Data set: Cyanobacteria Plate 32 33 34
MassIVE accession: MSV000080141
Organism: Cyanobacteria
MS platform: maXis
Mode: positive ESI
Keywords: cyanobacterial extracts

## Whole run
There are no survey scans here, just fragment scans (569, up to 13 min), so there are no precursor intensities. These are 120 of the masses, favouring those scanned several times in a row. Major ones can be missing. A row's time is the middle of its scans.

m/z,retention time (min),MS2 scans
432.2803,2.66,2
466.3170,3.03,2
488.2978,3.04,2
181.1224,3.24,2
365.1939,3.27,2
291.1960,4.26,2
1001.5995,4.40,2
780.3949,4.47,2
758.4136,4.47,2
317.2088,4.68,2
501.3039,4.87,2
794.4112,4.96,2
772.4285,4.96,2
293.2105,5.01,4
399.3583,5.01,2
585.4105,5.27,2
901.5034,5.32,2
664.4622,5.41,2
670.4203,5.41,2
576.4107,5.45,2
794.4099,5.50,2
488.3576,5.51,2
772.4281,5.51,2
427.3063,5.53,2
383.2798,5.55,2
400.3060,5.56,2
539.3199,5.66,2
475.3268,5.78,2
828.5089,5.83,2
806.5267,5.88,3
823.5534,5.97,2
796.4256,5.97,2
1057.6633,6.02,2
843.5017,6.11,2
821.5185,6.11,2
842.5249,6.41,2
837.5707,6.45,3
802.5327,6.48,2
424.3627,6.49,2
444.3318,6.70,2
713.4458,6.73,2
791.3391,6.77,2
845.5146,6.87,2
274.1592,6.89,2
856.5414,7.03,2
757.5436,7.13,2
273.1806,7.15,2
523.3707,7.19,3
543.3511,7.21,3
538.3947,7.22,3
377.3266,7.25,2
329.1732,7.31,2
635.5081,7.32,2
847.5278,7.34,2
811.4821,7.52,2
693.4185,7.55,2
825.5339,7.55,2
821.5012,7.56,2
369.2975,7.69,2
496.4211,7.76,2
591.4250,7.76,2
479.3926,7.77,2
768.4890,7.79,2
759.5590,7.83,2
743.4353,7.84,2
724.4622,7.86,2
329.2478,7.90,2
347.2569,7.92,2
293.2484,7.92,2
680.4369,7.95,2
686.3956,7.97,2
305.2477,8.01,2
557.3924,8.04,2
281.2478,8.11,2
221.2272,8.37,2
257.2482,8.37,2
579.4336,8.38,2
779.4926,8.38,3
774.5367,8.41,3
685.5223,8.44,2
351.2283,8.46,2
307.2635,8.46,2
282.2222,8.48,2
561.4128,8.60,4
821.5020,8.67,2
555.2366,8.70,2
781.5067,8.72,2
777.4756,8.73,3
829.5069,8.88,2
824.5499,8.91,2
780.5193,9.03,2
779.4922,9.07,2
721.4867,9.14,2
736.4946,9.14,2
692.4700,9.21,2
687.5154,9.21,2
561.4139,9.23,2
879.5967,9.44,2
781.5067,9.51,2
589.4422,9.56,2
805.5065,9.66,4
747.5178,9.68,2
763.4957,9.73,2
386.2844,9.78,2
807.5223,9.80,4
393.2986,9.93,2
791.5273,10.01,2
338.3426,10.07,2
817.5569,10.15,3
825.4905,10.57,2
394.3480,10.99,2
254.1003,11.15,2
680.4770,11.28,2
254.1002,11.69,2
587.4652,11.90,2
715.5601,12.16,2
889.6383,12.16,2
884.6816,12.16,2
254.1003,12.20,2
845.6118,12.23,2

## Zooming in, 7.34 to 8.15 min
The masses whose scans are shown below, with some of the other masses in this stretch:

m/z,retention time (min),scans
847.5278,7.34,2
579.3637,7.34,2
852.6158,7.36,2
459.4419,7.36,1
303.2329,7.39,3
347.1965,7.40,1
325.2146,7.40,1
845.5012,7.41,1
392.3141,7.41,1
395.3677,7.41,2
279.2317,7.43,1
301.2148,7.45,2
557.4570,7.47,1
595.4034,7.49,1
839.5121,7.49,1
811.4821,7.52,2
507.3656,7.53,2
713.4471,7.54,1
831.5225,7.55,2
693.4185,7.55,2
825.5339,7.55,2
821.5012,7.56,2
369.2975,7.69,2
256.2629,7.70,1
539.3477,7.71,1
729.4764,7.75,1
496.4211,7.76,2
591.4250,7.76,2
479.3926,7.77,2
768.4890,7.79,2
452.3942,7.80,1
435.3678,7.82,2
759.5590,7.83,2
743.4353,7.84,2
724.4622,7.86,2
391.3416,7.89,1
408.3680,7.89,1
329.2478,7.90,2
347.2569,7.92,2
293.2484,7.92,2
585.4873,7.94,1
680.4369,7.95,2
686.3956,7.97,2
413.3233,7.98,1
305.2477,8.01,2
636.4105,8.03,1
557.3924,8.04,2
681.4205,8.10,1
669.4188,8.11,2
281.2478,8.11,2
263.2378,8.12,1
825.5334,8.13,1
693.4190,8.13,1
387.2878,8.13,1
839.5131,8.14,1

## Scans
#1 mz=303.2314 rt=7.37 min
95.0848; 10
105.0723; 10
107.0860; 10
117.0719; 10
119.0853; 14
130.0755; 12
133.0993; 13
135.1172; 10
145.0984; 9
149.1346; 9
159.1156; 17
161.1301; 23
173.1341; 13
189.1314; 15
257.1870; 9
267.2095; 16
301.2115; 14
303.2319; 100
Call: Composition C20H31O2+; not identified further.

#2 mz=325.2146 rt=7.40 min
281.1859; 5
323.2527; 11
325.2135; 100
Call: Composition C20H30NaO2+; not identified further. This scan alone may not settle the call.

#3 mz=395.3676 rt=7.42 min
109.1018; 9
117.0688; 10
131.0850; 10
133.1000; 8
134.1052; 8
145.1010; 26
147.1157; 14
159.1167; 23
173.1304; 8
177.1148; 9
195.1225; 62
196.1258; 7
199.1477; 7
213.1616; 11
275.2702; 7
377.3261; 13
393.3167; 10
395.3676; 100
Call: Tentative composition C29H47+.

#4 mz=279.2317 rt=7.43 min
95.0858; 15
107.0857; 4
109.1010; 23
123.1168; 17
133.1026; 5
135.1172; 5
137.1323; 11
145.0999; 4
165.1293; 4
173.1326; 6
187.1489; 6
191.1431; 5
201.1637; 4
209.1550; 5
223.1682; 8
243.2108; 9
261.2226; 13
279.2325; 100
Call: Composition C18H31O2+; not identified further. Estimated probability 1.00.
Annotated peaks:
  95.0858 = C7H11+ loss of C11H20O2
  107.0857 = C8H11+ loss of C10H20O2
  109.1010 = C8H13+ loss of C10H18O2
  123.1168 = C9H15+ loss of C9H16O2
  135.1172 = C10H15+ loss of C8H16O2
  137.1323 = C10H17+ loss of C8H14O2
  191.1431 = C13H19O+ loss of C5H12O
  201.1637 = C15H21+
  223.1682 = C14H23O2+ loss of C4H8
  243.2108 = C18H27+ loss of 2 H2O
  261.2226 = C18H29O+ loss of H2O
  279.2325 = C18H31O2+ precursor

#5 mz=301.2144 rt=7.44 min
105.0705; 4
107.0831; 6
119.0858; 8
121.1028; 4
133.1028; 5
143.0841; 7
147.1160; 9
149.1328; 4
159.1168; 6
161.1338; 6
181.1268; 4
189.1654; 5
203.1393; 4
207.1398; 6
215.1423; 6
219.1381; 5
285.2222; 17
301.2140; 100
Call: Tentative composition C18H30NaO2+. This scan alone may not settle the call. Estimated probability 0.77.
Annotated peaks:
  105.0705 = C8H9+ loss of C10H21NaO2
  119.0858 = C9H11+ loss of C9H19NaO2
  147.1160 = C11H15+ loss of C7H15NaO2
  149.1328 = C11H17+ loss of C7H13NaO2
  159.1168 = C12H15+
  203.1393 = C12H20NaO+ loss of C6H10O
  301.2140 = C18H30NaO2+ precursor

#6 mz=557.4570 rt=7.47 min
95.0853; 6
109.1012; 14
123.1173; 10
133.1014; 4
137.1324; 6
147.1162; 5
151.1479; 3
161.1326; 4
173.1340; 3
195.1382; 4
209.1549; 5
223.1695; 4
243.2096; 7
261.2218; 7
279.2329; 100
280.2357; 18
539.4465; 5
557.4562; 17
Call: Composition C36H61O4+; not identified further. Estimated probability 1.00. Class: Fatty Acyls.
Annotated peaks:
  95.0853 = C7H11+
  109.1012 = C8H13+
  123.1173 = C9H15+
  137.1324 = C10H17+
  147.1162 = C11H15+
  161.1326 = C12H17+
  209.1549 = C13H21O2+
  243.2096 = C18H27+
  261.2218 = C18H29O+
  279.2329 = C18H31O2+
  539.4465 = C36H59O3+ loss of H2O
  557.4562 = C36H61O4+ precursor

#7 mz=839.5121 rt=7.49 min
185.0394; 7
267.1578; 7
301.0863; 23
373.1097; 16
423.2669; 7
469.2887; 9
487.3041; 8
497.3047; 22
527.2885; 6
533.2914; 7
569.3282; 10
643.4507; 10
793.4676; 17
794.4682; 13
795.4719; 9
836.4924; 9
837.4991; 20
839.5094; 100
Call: Tentative composition C45H75O14+. This scan alone may not settle the call.

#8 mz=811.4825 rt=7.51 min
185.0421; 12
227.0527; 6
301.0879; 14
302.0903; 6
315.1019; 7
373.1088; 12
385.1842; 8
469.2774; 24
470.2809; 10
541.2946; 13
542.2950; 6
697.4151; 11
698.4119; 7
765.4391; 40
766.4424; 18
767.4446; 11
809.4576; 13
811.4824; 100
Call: Neutral losses: C2H6O to 765.4391.

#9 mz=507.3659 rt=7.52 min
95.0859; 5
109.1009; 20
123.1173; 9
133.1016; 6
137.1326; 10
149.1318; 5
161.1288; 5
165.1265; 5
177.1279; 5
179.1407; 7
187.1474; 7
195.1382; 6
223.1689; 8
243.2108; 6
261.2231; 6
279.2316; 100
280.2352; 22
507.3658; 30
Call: Low-mass fragments fit 149.1318 C11H17+, 137.1326 C10H17+, 133.1016 C10H13+, 123.1173 C9H15+, 109.1009 C8H13+, 95.0859 C7H11+.

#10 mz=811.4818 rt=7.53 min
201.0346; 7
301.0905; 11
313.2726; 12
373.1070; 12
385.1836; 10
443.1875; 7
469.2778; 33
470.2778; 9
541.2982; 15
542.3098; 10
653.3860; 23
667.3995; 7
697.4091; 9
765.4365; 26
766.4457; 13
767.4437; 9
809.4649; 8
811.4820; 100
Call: Neutral losses: C2H6O to 765.4365.

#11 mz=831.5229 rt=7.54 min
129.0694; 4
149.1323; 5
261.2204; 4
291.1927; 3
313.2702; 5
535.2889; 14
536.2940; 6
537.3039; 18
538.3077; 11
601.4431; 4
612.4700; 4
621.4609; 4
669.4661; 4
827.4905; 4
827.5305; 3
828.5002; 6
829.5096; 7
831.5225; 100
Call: Neutral losses: C6H10O5 to 669.4661. Low-mass fragments fit 149.1323 C11H17+, 129.0694 C10H9+.

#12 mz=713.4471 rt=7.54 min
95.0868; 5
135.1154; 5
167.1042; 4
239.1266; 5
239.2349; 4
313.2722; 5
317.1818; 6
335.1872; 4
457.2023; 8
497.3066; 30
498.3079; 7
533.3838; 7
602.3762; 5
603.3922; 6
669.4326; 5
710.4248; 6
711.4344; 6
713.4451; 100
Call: Neutral losses: C6H12O6 to 533.3838.

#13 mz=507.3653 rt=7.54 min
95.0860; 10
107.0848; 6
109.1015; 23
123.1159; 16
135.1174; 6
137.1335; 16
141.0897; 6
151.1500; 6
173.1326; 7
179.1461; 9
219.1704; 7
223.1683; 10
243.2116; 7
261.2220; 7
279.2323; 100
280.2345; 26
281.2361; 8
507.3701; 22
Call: Low-mass fragments fit 173.1326 C13H17+, 137.1335 C10H17+, 135.1174 C10H15+, 109.1015 C8H13+, 107.0848 C8H11+, 95.0860 C7H11+.

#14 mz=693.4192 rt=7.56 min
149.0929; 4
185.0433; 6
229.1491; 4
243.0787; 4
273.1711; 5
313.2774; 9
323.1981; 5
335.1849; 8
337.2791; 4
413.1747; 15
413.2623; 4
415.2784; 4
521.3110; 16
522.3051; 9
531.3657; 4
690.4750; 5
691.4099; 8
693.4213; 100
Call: Tentative composition C36H62NaO11+. Estimated probability 0.64.
Annotated peaks:
  149.0929 = C8H14NaO+
  185.0433 = C8H9O5+
  273.1711 = C14H25O5+
  323.1981 = C20H28NaO2+
  531.3657 = C30H52NaO6+ loss of C6H10O5
  693.4213 = C36H62NaO11+ precursor

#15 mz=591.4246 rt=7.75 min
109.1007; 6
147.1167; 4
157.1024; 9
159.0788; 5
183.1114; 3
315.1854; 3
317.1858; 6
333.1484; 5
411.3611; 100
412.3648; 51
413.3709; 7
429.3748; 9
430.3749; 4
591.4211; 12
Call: [M+H]+ of C35H58O7; a weak lead is CCC(CCC(C)C1CCC2C3C(=O)C=C4CC(OC5OC(CO)C(O)C(O)C5O)CCC4(C)C3CCC12C)C(C)C or something close to it. Estimated probability 0.60. Class: Steroids and steroid derivatives.
Annotated peaks:
  109.1007 = C8H13+
  411.3611 = C29H47O+ loss of C6H12O6
  429.3748 = C29H49O2+ loss of C6H10O5
  591.4211 = C35H59O7+ precursor

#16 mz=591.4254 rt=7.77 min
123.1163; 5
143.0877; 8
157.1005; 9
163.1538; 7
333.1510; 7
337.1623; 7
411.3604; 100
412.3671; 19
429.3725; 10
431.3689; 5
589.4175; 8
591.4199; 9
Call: [M+H]+ of C35H58O7; a weak lead is CCC(CCC(C)C1CCC2C3C(=O)C=C4CC(OC5OC(CO)C(O)C(O)C5O)CCC4(C)C3CCC12C)C(C)C or something close to it. Estimated probability 0.58. Class: Steroids and steroid derivatives.
Annotated peaks:
  123.1163 = C9H15+
  157.1005 = C12H13+
  337.1623 = C18H25O6+
  411.3604 = C29H47O+ loss of C6H12O6
  412.3671 = C29H48O+•
  429.3725 = C29H49O2+ loss of C6H10O5
  431.3689 = C32H47+

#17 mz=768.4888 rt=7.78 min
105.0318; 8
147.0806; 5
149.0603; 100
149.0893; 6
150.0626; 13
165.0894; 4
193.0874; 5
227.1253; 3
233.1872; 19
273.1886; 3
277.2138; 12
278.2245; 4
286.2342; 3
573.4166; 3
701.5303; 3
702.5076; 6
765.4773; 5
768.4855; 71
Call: Tentative composition C41H70NO12+. Another ion of the same compound would help confirm this. Estimated probability 0.67.
Annotated peaks:
  147.0806 = C10H11O+
  149.0603 = C9H9O2+
  768.4855 = C41H70NO12+ precursor

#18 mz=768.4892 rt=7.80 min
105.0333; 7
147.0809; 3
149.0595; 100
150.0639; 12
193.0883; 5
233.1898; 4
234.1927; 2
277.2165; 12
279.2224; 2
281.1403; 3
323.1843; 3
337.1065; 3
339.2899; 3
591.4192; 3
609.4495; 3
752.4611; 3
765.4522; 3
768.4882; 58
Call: Likely formula C41H66O12 ([M+NH4]+, ion C41H70NO12+). Estimated probability 0.88. Class: Benzene and substituted derivatives.
Ranked candidates for C41H66O12 [M+NH4]+:
  CCCCCCCCc1ccc(OCCOCCOCCOCCOCCOCCOCCOCCOCCOCCOC(=O)c2ccccc2)cc1: 0.46
  CC(C)(C)CC(C)(C)c1ccc(OCCOCCOCCOCCOCCOCCOCCOCCOCCOCCOC(=O)c2ccccc2)cc1 (in silico): 0.07
  not listed: 0.47
Annotated peaks:
  105.0333 = C7H5O+
  149.0595 = C9H9O2+
  233.1898 = C16H25O+
  277.2165 = C18H29O2+
  768.4882 = C41H70NO12+ precursor

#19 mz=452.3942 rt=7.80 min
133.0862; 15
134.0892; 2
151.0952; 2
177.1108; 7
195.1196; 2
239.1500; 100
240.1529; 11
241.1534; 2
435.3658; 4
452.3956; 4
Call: [M+NH4]+ of C24H50O6; a weak lead is CCCCCCCCCCCCCCOCCOCCOCCOCCOCCO or something close to it. Estimated probability 0.51. Class: Organooxygen compounds.
Ranked candidates for C24H50O6 [M+NH4]+:
  CCCCCCCCCCCCCCOCCOCCOCCOCCOCCO: 0.43
  CCCCCCCCCCCCC(C)OCCOCCOCCOCCOCCO (in silico): 0.05
  not listed: 0.52
Annotated peaks:
  239.1500 = C10H23O6+
  435.3658 = C24H51O6+ loss of NH3
  452.3956 = C24H54NO6+ precursor

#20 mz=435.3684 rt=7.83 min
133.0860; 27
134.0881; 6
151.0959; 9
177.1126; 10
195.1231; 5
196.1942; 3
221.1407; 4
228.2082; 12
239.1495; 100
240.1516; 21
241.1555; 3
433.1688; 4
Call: Elutes with scan 19, and together they fit one molecule, C24H50O6, as [M+NH4]+ there and [M+H]+ here. [M+H]+ of C24H50O6; a weak lead is CCCCCCCCCCCCCCOCCOCCOCCOCCOCCO or something close to it. Estimated probability 0.51.
Annotated peaks:
  151.0959 = C6H15O4+
  195.1231 = C8H19O5+
  239.1495 = C10H23O6+ loss of C14H28

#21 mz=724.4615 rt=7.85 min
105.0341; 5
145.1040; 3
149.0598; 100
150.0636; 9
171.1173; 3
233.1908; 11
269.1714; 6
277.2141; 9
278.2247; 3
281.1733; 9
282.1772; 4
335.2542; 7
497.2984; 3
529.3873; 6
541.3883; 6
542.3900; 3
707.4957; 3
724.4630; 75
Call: [M+NH4]+ of C39H62O11; a weak lead is CCCCCCCCc1ccc(OCCOCCOCCOCCOCCOCCOCCOCCOCCOC(=O)c2ccccc2)cc1 or something close to it. Estimated probability 0.52. Class: Benzene and substituted derivatives.
Ranked candidates for C39H62O11 [M+NH4]+:
  CCCCCCCCc1ccc(OCCOCCOCCOCCOCCOCCOCCOCCOCCOC(=O)c2ccccc2)cc1: 0.43
  CC(C)(C)CC(C)(C)c1ccc(OCCOCCOCCOCCOCCOCCOCCOCCOCCOC(=O)c2ccccc2)cc1 (in silico): 0.08
  not listed: 0.49
Annotated peaks:
  105.0341 = C7H5O+
  149.0598 = C9H9O2+
  233.1908 = C16H25O+
  281.1733 = C16H25O4+
  529.3873 = C33H53O5+ loss of C6H13NO6
  541.3883 = C34H53O5+ loss of C5H13NO6
  724.4630 = C39H66NO11+ precursor

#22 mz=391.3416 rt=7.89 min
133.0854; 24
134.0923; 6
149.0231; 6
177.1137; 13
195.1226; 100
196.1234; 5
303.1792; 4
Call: [M+H]+ of C22H46O5; a weak lead is 2-[2-[2-(2-tetradecoxyethoxy)ethoxy]ethoxy]ethanol, CCCCCCCCCCCCCCOCCOCCOCCOCCO or something close to it. Estimated probability 0.59. Class: Organooxygen compounds.
Annotated peaks:
  195.1226 = C8H19O5+ loss of C14H28

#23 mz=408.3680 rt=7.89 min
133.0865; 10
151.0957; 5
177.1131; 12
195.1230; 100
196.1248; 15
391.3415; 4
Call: Appears at about the same time as scan 22, and the two masses fit one molecule, C22H46O5, as [M+H]+ there and [M+NH4]+ here. That would make the ion C22H50NO5+.
Ranked candidates for C22H46O5 [M+NH4]+:
  2-[2-[2-(2-tetradecoxyethoxy)ethoxy]ethoxy]ethanol, CCCCCCCCCCCCCCOCCOCCOCCOCCO: 0.47
  CCCCCCCCCCC(C)CCOCCOCCOCCOCCO (in silico): 0.03
  not listed: 0.50
Annotated peaks:
  151.0957 = C6H15O4+
  195.1230 = C8H19O5+

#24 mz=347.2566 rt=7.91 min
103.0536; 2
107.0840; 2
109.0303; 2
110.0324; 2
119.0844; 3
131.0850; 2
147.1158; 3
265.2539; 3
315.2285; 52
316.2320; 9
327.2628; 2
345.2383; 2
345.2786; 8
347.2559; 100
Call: Neutral losses: CH4O to 315.2285. Ranked ion formulas (unconfirmed): C20H36NaO3+, score 0.09.

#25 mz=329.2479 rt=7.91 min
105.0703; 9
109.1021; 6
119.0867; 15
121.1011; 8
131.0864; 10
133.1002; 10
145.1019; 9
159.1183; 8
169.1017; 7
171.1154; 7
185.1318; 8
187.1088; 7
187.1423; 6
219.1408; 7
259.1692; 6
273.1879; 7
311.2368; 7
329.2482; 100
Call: Composition C22H33O2+; not identified further.

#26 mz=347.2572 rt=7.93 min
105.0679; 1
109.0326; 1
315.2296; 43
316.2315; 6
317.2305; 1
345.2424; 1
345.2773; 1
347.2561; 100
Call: Neutral losses: CH4O to 315.2296. Ranked ion formulas (unconfirmed): C22H35O3+, score 0.52.

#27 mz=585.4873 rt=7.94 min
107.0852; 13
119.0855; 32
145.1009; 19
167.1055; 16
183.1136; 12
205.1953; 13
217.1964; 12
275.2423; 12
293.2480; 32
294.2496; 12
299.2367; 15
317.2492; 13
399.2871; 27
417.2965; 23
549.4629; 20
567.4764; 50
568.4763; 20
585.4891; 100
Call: Tentative composition C38H65O4+. Estimated probability 0.83.
Annotated peaks:
  107.0852 = C8H11+
  119.0855 = C9H11+
  145.1009 = C11H13+
  167.1055 = C10H15O2+
  205.1953 = C15H25+
  217.1964 = C16H25+
  293.2480 = C19H33O2+
  299.2367 = C21H31O+
  317.2492 = C21H33O2+
  399.2871 = C26H39O3+ loss of C12H26O
  549.4629 = C38H61O2+ loss of 2 H2O
  567.4764 = C38H63O3+ loss of H2O
  585.4891 = C38H65O4+ precursor

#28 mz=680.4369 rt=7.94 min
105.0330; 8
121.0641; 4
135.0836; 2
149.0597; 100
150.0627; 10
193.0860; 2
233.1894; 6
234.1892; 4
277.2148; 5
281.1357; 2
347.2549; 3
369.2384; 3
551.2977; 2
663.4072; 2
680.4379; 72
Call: [M+NH4]+ of C37H58O10; best candidate, uncertain: CCCCCCCCc1ccc(OCCOCCOCCOCCOCCOCCOCCOCCOC(=O)c2ccccc2)cc1. Estimated probability 0.66.
Ranked candidates for C37H58O10 [M+NH4]+:
  CCCCCCCCc1ccc(OCCOCCOCCOCCOCCOCCOCCOCCOC(=O)c2ccccc2)cc1: 0.66
  not listed: 0.34
Annotated peaks:
  105.0330 = C7H5O+
  149.0597 = C9H9O2+
  233.1894 = C16H25O+
  277.2148 = C18H29O2+

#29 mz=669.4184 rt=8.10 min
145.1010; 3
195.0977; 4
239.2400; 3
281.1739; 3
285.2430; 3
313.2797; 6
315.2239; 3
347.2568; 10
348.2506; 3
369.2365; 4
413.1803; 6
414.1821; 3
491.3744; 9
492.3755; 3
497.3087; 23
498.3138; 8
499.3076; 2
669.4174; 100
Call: Low-mass fragments fit 145.1010 C11H13+.

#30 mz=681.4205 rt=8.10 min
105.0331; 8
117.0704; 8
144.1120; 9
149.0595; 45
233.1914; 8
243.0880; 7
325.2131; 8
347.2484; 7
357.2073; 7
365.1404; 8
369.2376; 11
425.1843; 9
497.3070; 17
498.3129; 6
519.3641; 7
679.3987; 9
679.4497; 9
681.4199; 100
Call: Neutral losses: C6H10O5 to 519.3641. Low-mass fragments fit 144.1120 C6H14N3O+, 117.0704 C9H9+.

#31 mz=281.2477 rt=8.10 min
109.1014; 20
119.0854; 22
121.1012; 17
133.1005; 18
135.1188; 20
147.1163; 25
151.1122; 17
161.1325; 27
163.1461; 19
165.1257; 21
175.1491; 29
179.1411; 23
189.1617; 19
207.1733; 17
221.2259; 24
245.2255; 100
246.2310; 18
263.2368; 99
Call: Likely formula C18H32O2 ([M+H]+, ion C18H33O2+). Estimated probability 0.78.
Annotated peaks:
  109.1014 = C8H13+ loss of C10H20O2
  119.0854 = C9H11+
  121.1012 = C9H13+ loss of C9H20O2
  133.1005 = C10H13+
  147.1163 = C11H15+
  151.1122 = C10H15O+ loss of C8H18O
  207.1733 = C14H23O+ loss of C4H10O
  221.2259 = C16H29+ loss of C2H4O2
  245.2255 = C18H29+ loss of 2 H2O
  263.2368 = C18H31O+ loss of H2O

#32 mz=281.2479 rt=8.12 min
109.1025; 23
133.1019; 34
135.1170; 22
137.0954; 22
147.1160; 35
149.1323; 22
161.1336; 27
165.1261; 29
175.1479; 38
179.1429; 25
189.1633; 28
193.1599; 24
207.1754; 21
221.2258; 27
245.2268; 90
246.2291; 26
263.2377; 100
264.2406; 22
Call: Likely formula C18H32O2 ([M+H]+, ion C18H33O2+). Estimated probability 0.79.
Annotated peaks:
  133.1019 = C10H13+
  135.1170 = C10H15+ loss of C8H18O2
  137.0954 = C9H13O+ loss of C9H20O
  147.1160 = C11H15+
  149.1323 = C11H17+ loss of C7H16O2
  179.1429 = C12H19O+ loss of C6H14O
  193.1599 = C13H21O+ loss of C5H12O
  207.1754 = C14H23O+ loss of C4H10O
  221.2258 = C16H29+ loss of C2H4O2
  245.2268 = C18H29+ loss of 2 H2O
  263.2377 = C18H31O+ loss of H2O

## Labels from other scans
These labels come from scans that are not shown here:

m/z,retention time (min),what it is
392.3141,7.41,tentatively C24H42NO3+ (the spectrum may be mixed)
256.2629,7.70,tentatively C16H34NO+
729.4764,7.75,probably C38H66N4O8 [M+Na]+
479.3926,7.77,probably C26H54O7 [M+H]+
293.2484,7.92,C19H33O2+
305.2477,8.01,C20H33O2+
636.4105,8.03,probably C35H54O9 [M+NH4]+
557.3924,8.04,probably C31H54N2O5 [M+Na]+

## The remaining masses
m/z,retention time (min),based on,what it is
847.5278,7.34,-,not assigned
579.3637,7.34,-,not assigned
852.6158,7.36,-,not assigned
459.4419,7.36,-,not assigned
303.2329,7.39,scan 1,probably C20H31O2+
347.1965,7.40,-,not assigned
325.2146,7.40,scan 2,probably C20H30NaO2+
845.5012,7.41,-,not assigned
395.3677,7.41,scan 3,tentatively C29H47+
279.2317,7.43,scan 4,C18H31O2+
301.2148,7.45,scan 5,tentatively C18H30NaO2+
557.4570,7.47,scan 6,C36H61O4+
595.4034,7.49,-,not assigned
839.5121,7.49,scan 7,tentatively C45H75O14+
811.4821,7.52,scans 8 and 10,not assigned
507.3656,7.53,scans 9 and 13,not assigned
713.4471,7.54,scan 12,not assigned
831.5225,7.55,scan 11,not assigned
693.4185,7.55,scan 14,tentatively C36H62NaO11+
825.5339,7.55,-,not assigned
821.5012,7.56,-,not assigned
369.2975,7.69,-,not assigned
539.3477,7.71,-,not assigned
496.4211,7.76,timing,probably [M+NH4]+ of the molecule that gives 479.3926 (C26H54O7)
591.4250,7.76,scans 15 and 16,"tentatively CCC(CCC(C)C1CCC2C3C(=O)C=C4CC(OC5OC(CO)C(O)C(O)C5O)CCC4(C)C3CCC12C)C(C)C or an isomer, C35H58O7 [M+H]+"
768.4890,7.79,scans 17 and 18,probably C41H66O12 [M+NH4]+
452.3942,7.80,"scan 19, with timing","probably [M+NH4]+ of the molecule that gives 435.3678 (tentatively CCCCCCCCCCCCCCOCCOCCOCCOCCOCCO or an isomer), usually a lab contaminant"
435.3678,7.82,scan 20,"tentatively CCCCCCCCCCCCCCOCCOCCOCCOCCOCCO or an isomer, C24H50O6 [M+H]+, usually a lab contaminant"
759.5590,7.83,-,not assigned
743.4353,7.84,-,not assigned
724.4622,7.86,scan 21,"tentatively CCCCCCCCc1ccc(OCCOCCOCCOCCOCCOCCOCCOCCOCCOC(=O)c2ccccc2)cc1 or an isomer, C39H62O11 [M+NH4]+, usually a lab contaminant"
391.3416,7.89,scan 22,"tentatively 2-[2-[2-(2-tetradecoxyethoxy)ethoxy]ethoxy]ethanol or an isomer, C22H46O5 [M+H]+, usually a lab contaminant"
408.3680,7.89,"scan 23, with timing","probably [M+NH4]+ of the molecule that gives 391.3416 (C22H46O5), usually a lab contaminant"
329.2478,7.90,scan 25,probably C22H33O2+
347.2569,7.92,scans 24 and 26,not assigned
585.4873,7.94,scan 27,tentatively C38H65O4+
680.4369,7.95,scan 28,"tentatively CCCCCCCCc1ccc(OCCOCCOCCOCCOCCOCCOCCOCCOC(=O)c2ccccc2)cc1, C37H58O10 [M+NH4]+, usually a lab contaminant"
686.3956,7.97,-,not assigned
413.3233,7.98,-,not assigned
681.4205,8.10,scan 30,not assigned
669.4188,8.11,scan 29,not assigned
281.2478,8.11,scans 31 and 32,probably C18H32O2 [M+H]+
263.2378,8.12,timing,probably [M+H-H2O]+ of the molecule that gives 281.2478 (C18H32O2)
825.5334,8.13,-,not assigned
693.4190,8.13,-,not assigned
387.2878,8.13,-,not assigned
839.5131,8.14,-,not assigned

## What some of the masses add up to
- At 7.77 min, 2 masses probably come from one molecule, C26H54O7: 479.3926 [M+H]+ and 496.4211 [M+NH4]+.
- At 7.82 min, 2 masses probably come from one molecule, tentatively CCCCCCCCCCCCCCOCCOCCOCCOCCOCCO or an isomer (C24H50O6), usually a lab contaminant: 435.3678 [M+H]+ and 452.3942 [M+NH4]+.
- At 7.89 min, 2 masses probably come from one molecule, tentatively 2-[2-[2-(2-tetradecoxyethoxy)ethoxy]ethoxy]ethanol or an isomer (C22H46O5), usually a lab contaminant: 391.3416 [M+H]+ and 408.3680 [M+NH4]+.
- At 8.11 min, 2 masses probably come from one molecule, C18H32O2: 281.2478 [M+H]+ and 263.2378 [M+H-H2O]+.